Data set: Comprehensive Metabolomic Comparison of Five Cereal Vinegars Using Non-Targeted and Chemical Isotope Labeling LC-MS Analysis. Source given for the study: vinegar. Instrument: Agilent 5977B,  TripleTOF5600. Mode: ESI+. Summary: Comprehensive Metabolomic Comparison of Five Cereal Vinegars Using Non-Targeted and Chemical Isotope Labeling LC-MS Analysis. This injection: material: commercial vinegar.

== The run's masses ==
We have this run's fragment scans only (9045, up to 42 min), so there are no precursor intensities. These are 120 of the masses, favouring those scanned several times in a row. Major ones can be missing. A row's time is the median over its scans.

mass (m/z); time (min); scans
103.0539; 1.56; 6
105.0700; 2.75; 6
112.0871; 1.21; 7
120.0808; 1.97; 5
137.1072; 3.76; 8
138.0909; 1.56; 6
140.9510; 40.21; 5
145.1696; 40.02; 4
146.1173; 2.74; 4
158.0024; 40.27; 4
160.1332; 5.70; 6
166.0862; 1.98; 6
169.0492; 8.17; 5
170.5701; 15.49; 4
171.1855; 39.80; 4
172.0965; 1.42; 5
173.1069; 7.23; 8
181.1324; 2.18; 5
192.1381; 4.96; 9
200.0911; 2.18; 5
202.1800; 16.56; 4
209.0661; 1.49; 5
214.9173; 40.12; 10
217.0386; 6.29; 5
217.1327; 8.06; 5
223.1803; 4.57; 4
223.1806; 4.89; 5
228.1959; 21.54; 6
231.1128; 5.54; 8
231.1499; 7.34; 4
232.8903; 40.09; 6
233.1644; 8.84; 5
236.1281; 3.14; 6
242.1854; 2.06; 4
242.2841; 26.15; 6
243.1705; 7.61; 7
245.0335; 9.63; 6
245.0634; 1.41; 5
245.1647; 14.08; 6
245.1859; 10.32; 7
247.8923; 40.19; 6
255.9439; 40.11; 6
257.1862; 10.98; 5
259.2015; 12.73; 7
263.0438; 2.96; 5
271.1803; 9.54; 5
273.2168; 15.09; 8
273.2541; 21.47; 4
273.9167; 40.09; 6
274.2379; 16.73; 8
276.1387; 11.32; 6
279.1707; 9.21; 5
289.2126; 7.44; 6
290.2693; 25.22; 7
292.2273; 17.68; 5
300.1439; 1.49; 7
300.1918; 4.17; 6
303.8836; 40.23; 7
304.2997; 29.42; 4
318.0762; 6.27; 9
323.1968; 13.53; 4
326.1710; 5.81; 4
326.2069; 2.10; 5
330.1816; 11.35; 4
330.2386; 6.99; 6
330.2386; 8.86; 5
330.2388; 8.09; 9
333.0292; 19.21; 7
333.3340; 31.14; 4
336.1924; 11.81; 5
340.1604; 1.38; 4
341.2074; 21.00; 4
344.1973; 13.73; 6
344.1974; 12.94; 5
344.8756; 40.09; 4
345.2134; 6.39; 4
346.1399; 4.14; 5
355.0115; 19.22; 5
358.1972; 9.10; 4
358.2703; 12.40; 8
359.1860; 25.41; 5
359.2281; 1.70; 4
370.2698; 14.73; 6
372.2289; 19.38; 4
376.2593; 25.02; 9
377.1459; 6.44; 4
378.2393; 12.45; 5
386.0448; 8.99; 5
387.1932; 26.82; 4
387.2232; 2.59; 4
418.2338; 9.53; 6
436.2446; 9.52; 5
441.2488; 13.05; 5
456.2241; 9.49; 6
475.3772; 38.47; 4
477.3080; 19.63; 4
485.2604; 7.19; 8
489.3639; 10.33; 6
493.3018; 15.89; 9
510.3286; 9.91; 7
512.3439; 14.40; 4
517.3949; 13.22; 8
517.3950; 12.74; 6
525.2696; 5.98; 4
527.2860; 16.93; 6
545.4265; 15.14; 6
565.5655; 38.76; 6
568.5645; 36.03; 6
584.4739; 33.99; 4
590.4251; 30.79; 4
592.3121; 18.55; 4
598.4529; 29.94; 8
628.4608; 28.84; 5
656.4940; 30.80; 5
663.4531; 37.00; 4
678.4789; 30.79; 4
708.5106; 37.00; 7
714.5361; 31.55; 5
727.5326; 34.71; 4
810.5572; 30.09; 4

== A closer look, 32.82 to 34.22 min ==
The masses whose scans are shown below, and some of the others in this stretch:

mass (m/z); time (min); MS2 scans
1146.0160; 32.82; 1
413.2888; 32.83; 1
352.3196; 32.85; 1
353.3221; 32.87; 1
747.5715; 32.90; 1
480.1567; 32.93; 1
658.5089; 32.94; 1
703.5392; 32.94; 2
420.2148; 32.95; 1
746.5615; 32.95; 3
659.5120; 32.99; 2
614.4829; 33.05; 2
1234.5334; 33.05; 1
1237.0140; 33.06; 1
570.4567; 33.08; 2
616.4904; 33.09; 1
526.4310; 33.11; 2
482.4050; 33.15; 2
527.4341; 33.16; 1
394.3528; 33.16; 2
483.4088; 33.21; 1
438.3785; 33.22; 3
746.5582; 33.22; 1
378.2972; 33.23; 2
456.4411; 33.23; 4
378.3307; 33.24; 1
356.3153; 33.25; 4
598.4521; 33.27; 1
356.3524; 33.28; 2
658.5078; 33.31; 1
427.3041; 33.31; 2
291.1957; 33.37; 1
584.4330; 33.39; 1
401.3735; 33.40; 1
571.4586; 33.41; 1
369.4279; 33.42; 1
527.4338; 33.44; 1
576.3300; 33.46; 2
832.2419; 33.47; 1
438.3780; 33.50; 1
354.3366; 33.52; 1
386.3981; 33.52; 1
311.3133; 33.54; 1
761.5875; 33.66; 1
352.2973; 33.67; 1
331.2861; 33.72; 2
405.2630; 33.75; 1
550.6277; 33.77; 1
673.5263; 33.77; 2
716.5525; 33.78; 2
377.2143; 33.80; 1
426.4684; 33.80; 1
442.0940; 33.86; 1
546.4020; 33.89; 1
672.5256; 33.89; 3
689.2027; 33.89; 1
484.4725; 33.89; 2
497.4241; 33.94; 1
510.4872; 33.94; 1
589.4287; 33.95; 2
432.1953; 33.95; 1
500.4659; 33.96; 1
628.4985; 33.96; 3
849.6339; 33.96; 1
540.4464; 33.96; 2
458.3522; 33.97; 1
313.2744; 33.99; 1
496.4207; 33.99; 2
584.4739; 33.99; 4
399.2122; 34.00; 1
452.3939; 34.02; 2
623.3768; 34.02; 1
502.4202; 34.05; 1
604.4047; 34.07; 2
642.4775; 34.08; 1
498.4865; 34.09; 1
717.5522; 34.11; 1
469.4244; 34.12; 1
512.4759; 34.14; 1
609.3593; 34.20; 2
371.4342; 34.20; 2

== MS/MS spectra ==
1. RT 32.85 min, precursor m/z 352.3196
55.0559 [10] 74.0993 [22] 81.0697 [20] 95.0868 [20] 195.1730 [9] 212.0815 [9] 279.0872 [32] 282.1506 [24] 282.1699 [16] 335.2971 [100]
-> Ion formula C22H42NO2+; adduct and structure open. (p = 0.94).
Assigned peaks:
81.0697: C6H9+
95.0868: C7H11+
335.2971: C22H39O2+ loss of NH3

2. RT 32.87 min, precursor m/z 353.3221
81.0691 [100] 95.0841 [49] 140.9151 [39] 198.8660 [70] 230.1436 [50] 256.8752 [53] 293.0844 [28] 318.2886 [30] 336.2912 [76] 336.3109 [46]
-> Tentative composition C22H42NO2+. The selected precursor is its M+1 isotope peak.

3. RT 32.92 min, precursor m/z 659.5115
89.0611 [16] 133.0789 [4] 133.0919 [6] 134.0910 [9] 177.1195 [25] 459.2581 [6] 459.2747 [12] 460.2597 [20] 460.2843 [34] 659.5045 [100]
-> Tentative composition C33H72NO11+. The selected precursor is its M+1 isotope peak.

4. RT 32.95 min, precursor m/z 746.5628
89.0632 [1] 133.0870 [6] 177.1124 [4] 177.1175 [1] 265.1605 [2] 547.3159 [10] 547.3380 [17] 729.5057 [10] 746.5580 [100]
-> Tentative composition C37H80NO13+. This spectrum alone may not be enough to confirm it.

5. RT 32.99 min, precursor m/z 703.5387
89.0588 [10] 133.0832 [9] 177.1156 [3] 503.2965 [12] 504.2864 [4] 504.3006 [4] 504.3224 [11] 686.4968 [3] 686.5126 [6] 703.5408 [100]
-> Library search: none. No formula scored well. Neutral losses: NH3 to 686.5126. Small ions: 89.0588 C4H9O2+.

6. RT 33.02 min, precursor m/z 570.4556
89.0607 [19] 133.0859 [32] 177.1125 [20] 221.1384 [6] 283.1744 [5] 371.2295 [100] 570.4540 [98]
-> Ion C29H64NO9+, likely [M+NH4]+ of C29H60O9; structure open. (p = 0.94).
Ranked candidates for C29H60O9 [M+NH4]+:
CCCCCCCCCCCC(C)OCCOCCOCCOCCOCCOCCOCCOCCO: 0.23
CCCCCCCCCCCCCOCCOCCOCCOCCOCCOCCOCCOCCO: 0.06
CCCCCCC(CCCCCC)OCCOCCOCCOCCOCCOCCOCCOCCO (in silico): 0.03
something else: 0.68
Assigned peaks:
89.0607: C4H9O2+
133.0859: C6H13O3+
177.1125: C8H17O4+
221.1384: C10H21O5+
283.1744: C12H27O7+
371.2295: C16H35O9+
570.4540: C29H64NO9+ precursor

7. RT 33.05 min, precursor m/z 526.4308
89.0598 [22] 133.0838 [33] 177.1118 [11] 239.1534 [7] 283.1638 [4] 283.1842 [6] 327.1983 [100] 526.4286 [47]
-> Tentative composition C27H60NO8+. This spectrum alone may not be enough to confirm it.

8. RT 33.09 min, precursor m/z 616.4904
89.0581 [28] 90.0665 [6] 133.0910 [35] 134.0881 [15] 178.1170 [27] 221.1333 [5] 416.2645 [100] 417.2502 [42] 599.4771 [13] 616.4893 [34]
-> Tentative composition C31H68NO10+. The selected precursor is its M+2 isotope peak.

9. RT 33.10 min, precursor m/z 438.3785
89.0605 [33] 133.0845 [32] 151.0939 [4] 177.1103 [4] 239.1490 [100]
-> Ion C23H52NO6+, likely [M+NH4]+ of C23H48O6; structure open. (p = 0.88). Likely class: Organooxygen compounds.
Ranked candidates for C23H48O6 [M+NH4]+:
2-[2-[2-[2-(2-tridecoxyethoxy)ethoxy]ethoxy]ethoxy]ethanol, CCCCCCCCCCCCCOCCOCCOCCOCCOCCO: 0.20
CCCCCCCCCCCC(C)OCCOCCOCCOCCOCCO (in silico): 0.11
something else: 0.69
Assigned peaks:
239.1490: C10H23O6+

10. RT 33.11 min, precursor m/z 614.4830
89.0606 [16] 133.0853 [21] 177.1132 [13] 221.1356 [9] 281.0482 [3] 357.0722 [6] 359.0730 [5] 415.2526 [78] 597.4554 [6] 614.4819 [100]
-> Ion C31H68NO10+, likely [M+NH4]+ of C31H64O10; structure open. (p = 0.82).
Ranked candidates for C31H64O10 [M+NH4]+:
CCCCCCCCCCCCCOCCOCCOCCOCCOCCOCCOCCOCCOCCO: 0.05
CCCCCCCC(CCCCC)OCCOCCOCCOCCOCCOCCOCCOCCOCCO: 0.05
CCCCCCCCCCCC(C)OCCOCCOCCOCCOCCOCCOCCOCCOCCO (in silico): 0.03
something else: 0.87
Assigned peaks:
89.0606: C4H9O2+
133.0853: C6H13O3+
177.1132: C8H17O4+
415.2526: C18H39O10+
597.4554: C31H65O10+ loss of NH3
614.4819: C31H68NO10+ precursor

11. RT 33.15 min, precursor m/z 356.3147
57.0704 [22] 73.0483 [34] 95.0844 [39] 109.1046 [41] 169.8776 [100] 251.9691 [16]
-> Tentative composition C21H42NO3+.

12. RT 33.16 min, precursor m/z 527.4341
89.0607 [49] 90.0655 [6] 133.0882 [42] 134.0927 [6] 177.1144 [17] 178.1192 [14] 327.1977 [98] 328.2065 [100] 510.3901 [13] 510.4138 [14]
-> Ion formula C27H60NO8+; adduct and structure open. The selected precursor is its M+1 isotope peak.

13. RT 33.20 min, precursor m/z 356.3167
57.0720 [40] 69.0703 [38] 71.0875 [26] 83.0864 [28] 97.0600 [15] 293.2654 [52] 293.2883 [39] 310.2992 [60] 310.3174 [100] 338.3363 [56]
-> Ion formula C21H42NO3+; adduct and structure open. Much of the strong signal is not assigned to this ion.

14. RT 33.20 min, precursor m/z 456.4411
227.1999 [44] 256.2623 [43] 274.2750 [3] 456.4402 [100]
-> Tentative composition C28H58NO3+. (p = 0.83).
Assigned peaks:
227.1999: C14H27O2+
256.2623: C16H34NO+
274.2750: C16H36NO2+
456.4402: C28H58NO3+ precursor

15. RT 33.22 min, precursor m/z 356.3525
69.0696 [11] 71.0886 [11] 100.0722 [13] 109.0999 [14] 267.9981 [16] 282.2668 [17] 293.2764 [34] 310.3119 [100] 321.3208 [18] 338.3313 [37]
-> Tentative composition C22H46NO2+.

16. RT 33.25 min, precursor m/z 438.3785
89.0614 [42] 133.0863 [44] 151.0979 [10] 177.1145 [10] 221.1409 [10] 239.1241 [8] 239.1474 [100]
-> Ion formula C23H52NO6+; adduct and structure open. This scan alone may not settle the call.

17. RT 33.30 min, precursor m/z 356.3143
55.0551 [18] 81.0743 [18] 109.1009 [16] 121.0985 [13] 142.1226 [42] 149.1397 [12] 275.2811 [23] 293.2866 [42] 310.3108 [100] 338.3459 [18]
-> Ion formula C21H42NO3+; adduct and structure open. (p = 0.93).
Assigned peaks:
55.0551: C4H7+
109.1009: C8H13+
142.1226: C8H16NO+
293.2866: C20H37O+ loss of CH5NO2
310.3108: C20H40NO+ loss of CH2O2

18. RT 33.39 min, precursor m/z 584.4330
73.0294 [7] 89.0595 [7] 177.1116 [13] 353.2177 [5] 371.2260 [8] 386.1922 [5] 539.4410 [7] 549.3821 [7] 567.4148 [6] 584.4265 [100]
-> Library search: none. No formula scored well. Small ions: 89.0595 C4H9O2+, 73.0294 C3H5O2+.

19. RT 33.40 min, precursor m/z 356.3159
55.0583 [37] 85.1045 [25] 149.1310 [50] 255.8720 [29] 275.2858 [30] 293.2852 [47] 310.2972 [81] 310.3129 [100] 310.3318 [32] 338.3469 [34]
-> Ion formula C21H42NO3+; adduct and structure open. Much of the strong signal is not assigned to this ion.

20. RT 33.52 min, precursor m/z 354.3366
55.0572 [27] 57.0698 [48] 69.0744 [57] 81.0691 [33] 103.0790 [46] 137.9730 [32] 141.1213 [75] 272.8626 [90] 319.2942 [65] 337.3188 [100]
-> Tentative composition C22H44NO2+.

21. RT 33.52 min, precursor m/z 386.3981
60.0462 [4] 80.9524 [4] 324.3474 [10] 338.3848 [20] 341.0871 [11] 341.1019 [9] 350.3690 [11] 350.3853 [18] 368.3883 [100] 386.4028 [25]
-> Tentative composition C24H52NO2+. This scan alone may not settle the call. (p = 0.84).
Assigned peaks:
368.3883: C24H50NO+ loss of H2O
386.4028: C24H52NO2+ precursor

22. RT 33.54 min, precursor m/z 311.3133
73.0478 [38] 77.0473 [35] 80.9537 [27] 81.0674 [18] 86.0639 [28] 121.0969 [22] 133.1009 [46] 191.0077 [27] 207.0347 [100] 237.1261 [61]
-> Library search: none. No formula scored well.

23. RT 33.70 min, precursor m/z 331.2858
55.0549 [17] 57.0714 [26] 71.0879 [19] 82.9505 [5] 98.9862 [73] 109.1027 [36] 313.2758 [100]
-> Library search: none. No formula scored well. Neutral losses: H2O to 313.2758. Small ions: 55.0549 C4H7+.

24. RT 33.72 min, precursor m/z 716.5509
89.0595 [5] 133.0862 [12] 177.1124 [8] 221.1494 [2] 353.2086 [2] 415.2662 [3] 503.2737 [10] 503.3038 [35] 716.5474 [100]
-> Ion C36H78NO12+, likely [M+NH4]+ of C36H74O12; structure open. (p = 0.78). Likely class: Organooxygen compounds. This scan alone may not settle the call.
Ranked candidates for C36H74O12 [M+NH4]+:
CCCCCCCCCCCCCCOCCOCCOCCOCCOCCOCCOCCOCCOCCOCCOCCO: 0.38
something else: 0.62
Assigned peaks:
89.0595: C4H9O2+
133.0862: C6H13O3+
177.1124: C8H17O4+
503.3038: C22H47O12+
716.5474: C36H78NO12+ precursor

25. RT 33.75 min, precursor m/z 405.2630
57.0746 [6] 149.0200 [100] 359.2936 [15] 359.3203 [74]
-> Tentative composition C24H37O5+.

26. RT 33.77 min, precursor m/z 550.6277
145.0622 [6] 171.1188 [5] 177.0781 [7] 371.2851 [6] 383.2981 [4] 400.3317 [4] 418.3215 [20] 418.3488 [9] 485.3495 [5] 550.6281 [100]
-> Tentative composition C38H80N+.

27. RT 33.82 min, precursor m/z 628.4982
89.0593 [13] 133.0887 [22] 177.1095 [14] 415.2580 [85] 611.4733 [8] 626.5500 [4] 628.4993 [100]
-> Ion formula C32H70NO10+; adduct and structure open.

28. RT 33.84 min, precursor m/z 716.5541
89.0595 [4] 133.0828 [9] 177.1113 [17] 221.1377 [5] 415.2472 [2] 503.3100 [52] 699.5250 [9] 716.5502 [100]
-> Ion C36H78NO12+, likely [M+NH4]+ of C36H74O12; structure open. (p = 0.80). Likely class: Organooxygen compounds.
Ranked candidates for C36H74O12 [M+NH4]+:
CCCCCCCCCCCCCCOCCOCCOCCOCCOCCOCCOCCOCCOCCOCCOCCO: 0.53
something else: 0.47
Assigned peaks:
89.0595: C4H9O2+
177.1113: C8H17O4+
221.1377: C10H21O5+
503.3100: C22H47O12+
699.5250: C36H75O12+ loss of NH3
716.5502: C36H78NO12+ precursor

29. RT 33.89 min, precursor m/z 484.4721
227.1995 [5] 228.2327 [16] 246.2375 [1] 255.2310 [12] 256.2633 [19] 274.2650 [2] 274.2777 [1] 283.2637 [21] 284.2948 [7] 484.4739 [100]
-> Tentative composition C30H62NO3+. (p = 0.75).
Assigned peaks:
227.1995: C14H27O2+
228.2327: C14H30NO+
255.2310: C16H31O2+
256.2633: C16H34NO+
283.2637: C18H35O2+
284.2948: C18H38NO+
484.4739: C30H62NO3+ precursor

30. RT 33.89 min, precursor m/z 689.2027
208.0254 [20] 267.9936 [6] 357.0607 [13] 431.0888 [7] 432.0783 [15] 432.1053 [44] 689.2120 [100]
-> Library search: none. Candidate ion formulas, none certain: C28H37N2O18+, score 0.09.

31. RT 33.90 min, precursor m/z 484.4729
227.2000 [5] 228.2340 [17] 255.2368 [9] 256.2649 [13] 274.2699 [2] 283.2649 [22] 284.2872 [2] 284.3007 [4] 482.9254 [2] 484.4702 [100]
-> Tentative composition C30H62NO3+. (p = 0.75).
Assigned peaks:
227.2000: C14H27O2+
228.2340: C14H30NO+
256.2649: C16H34NO+
283.2649: C18H35O2+
484.4702: C30H62NO3+ precursor

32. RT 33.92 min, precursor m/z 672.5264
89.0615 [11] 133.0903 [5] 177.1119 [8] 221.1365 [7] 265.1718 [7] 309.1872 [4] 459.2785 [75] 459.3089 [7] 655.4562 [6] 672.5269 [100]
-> Tentative composition C34H74NO11+. This scan alone may not settle the call. (p = 0.72).
Ranked candidates for C34H70O11 [M+NH4]+:
CCCCCCCCCCCCCCOCCOCCOCCOCCOCCOCCOCCOCCOCCOCCO: 0.22
CCCCCCCCCCCCC(C)OCCOCCOCCOCCOCCOCCOCCOCCOCCOCCO (in silico): 0.03
something else: 0.75
Assigned peaks:
177.1119: C8H17O4+
309.1872: C21H25O2+
459.2785: C20H43O11+
672.5269: C34H74NO11+ precursor

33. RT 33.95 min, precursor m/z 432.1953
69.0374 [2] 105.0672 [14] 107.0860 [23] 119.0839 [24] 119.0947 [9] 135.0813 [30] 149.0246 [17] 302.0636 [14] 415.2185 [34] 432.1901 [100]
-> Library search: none. No formula scored well. Small ions: 135.0813 C9H11O+, 107.0860 C8H11+.

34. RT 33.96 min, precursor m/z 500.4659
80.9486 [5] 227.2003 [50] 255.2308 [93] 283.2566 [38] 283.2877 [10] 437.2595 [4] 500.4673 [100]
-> Ion formula C30H62NO4+; adduct and structure open. (p = 0.99).
Assigned peaks:
227.2003: C14H27O2+
255.2308: C16H31O2+
500.4673: C30H62NO4+ precursor

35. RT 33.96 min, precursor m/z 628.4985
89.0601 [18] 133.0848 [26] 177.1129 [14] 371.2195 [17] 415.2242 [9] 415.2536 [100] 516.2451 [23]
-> Ion C32H70NO10+, likely [M+NH4]+ of C32H66O10; structure open. This scan alone may not settle the call. (p = 0.78).
Ranked candidates for C32H66O10 [M+NH4]+:
CCCCCCCCCCCCCCOCCOCCOCCOCCOCCOCCOCCOCCOCCO: 0.35
CCCCCCCCCCCCC(C)OCCOCCOCCOCCOCCOCCOCCOCCOCCO (in silico): 0.03
something else: 0.62
Assigned peaks:
89.0601: C4H9O2+
177.1129: C8H17O4+
415.2536: C18H39O10+

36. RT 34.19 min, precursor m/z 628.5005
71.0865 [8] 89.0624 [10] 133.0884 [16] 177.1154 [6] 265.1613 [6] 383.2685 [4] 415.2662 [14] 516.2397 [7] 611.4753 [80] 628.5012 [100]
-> Ion C32H70NO10+, likely [M+NH4]+ of C32H66O10; structure open. (p = 0.95). Likely class: Organooxygen compounds.
Ranked candidates for C32H66O10 [M+NH4]+:
CCCCCCCCCCCCCCOCCOCCOCCOCCOCCOCCOCCOCCOCCO: 0.46
something else: 0.54
Assigned peaks:
71.0865: C5H11+
611.4753: C32H67O10+ loss of NH3
628.5012: C32H70NO10+ precursor

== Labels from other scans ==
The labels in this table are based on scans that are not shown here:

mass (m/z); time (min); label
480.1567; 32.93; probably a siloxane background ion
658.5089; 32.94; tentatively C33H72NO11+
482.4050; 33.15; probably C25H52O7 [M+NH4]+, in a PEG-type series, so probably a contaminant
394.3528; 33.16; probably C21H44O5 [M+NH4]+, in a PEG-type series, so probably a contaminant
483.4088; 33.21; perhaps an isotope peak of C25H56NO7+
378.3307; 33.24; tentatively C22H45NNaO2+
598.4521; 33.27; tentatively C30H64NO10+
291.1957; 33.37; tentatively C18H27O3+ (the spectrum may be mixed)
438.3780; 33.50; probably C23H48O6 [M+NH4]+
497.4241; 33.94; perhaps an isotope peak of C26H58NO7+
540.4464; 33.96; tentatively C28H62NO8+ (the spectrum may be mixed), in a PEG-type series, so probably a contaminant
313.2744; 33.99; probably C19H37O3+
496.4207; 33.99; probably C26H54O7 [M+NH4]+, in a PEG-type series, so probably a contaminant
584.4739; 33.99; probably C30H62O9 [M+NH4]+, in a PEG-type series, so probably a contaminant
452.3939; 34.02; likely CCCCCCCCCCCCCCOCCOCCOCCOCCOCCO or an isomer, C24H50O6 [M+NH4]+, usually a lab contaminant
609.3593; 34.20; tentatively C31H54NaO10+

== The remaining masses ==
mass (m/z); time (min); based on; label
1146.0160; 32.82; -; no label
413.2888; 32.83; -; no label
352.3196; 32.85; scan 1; C22H42NO2+
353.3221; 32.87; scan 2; perhaps an isotope peak of C22H42NO2+
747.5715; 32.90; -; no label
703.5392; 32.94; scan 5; no label
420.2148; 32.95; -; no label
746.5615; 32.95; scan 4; tentatively C37H80NO13+
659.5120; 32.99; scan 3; perhaps an isotope peak of C33H72NO11+
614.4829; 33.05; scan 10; probably C31H64O10 [M+NH4]+
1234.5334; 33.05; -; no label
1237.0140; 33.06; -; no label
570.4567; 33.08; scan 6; probably C29H60O9 [M+NH4]+, in a PEG-type series, so probably a contaminant
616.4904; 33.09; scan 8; perhaps an isotope peak of C31H68NO10+
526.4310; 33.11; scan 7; tentatively C27H60NO8+, in a PEG-type series, so probably a contaminant
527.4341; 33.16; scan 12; perhaps an isotope peak of C27H60NO8+
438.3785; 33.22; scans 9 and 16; probably C23H48O6 [M+NH4]+, in a PEG-type series, so probably a contaminant
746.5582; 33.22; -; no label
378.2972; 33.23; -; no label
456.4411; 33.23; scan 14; tentatively C28H58NO3+
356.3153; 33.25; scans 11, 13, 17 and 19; tentatively C21H42NO3+
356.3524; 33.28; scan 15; tentatively C22H46NO2+
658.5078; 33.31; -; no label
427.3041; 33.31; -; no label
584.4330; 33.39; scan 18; no label
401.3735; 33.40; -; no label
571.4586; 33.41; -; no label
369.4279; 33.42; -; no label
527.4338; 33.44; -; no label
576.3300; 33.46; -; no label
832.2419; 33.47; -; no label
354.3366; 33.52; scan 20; tentatively C22H44NO2+
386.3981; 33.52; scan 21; tentatively C24H52NO2+
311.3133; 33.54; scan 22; no label
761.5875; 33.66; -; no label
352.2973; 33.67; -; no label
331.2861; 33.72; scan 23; no label
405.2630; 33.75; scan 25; tentatively C24H37O5+
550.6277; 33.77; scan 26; tentatively C38H80N+
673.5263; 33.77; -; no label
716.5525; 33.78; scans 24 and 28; probably C36H74O12 [M+NH4]+, in a PEG-type series, so probably a contaminant
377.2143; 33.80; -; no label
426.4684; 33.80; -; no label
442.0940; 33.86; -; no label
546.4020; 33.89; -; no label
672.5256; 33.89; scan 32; tentatively C34H74NO11+, in a PEG-type series, so probably a contaminant
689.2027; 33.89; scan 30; no label
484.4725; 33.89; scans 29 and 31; tentatively C30H62NO3+
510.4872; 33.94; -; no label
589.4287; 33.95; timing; probably [M+Na]+ of the molecule that gives 584.4739 (C30H62O9), in a PEG-type series, so probably a contaminant
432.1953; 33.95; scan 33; no label
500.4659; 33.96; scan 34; C30H62NO4+
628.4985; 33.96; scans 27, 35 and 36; probably C32H66O10 [M+NH4]+, in a PEG-type series, so probably a contaminant
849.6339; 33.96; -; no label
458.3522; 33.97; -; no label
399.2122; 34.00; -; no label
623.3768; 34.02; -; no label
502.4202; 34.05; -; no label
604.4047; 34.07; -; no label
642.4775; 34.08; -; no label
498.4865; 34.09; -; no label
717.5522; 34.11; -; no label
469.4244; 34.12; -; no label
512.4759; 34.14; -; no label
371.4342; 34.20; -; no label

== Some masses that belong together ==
- At 33.99 min, 2 masses probably come from one molecule, C30H62O9, in a PEG-type series, so probably a contaminant: 584.4739 [M+NH4]+ and 589.4287 [M+Na]+.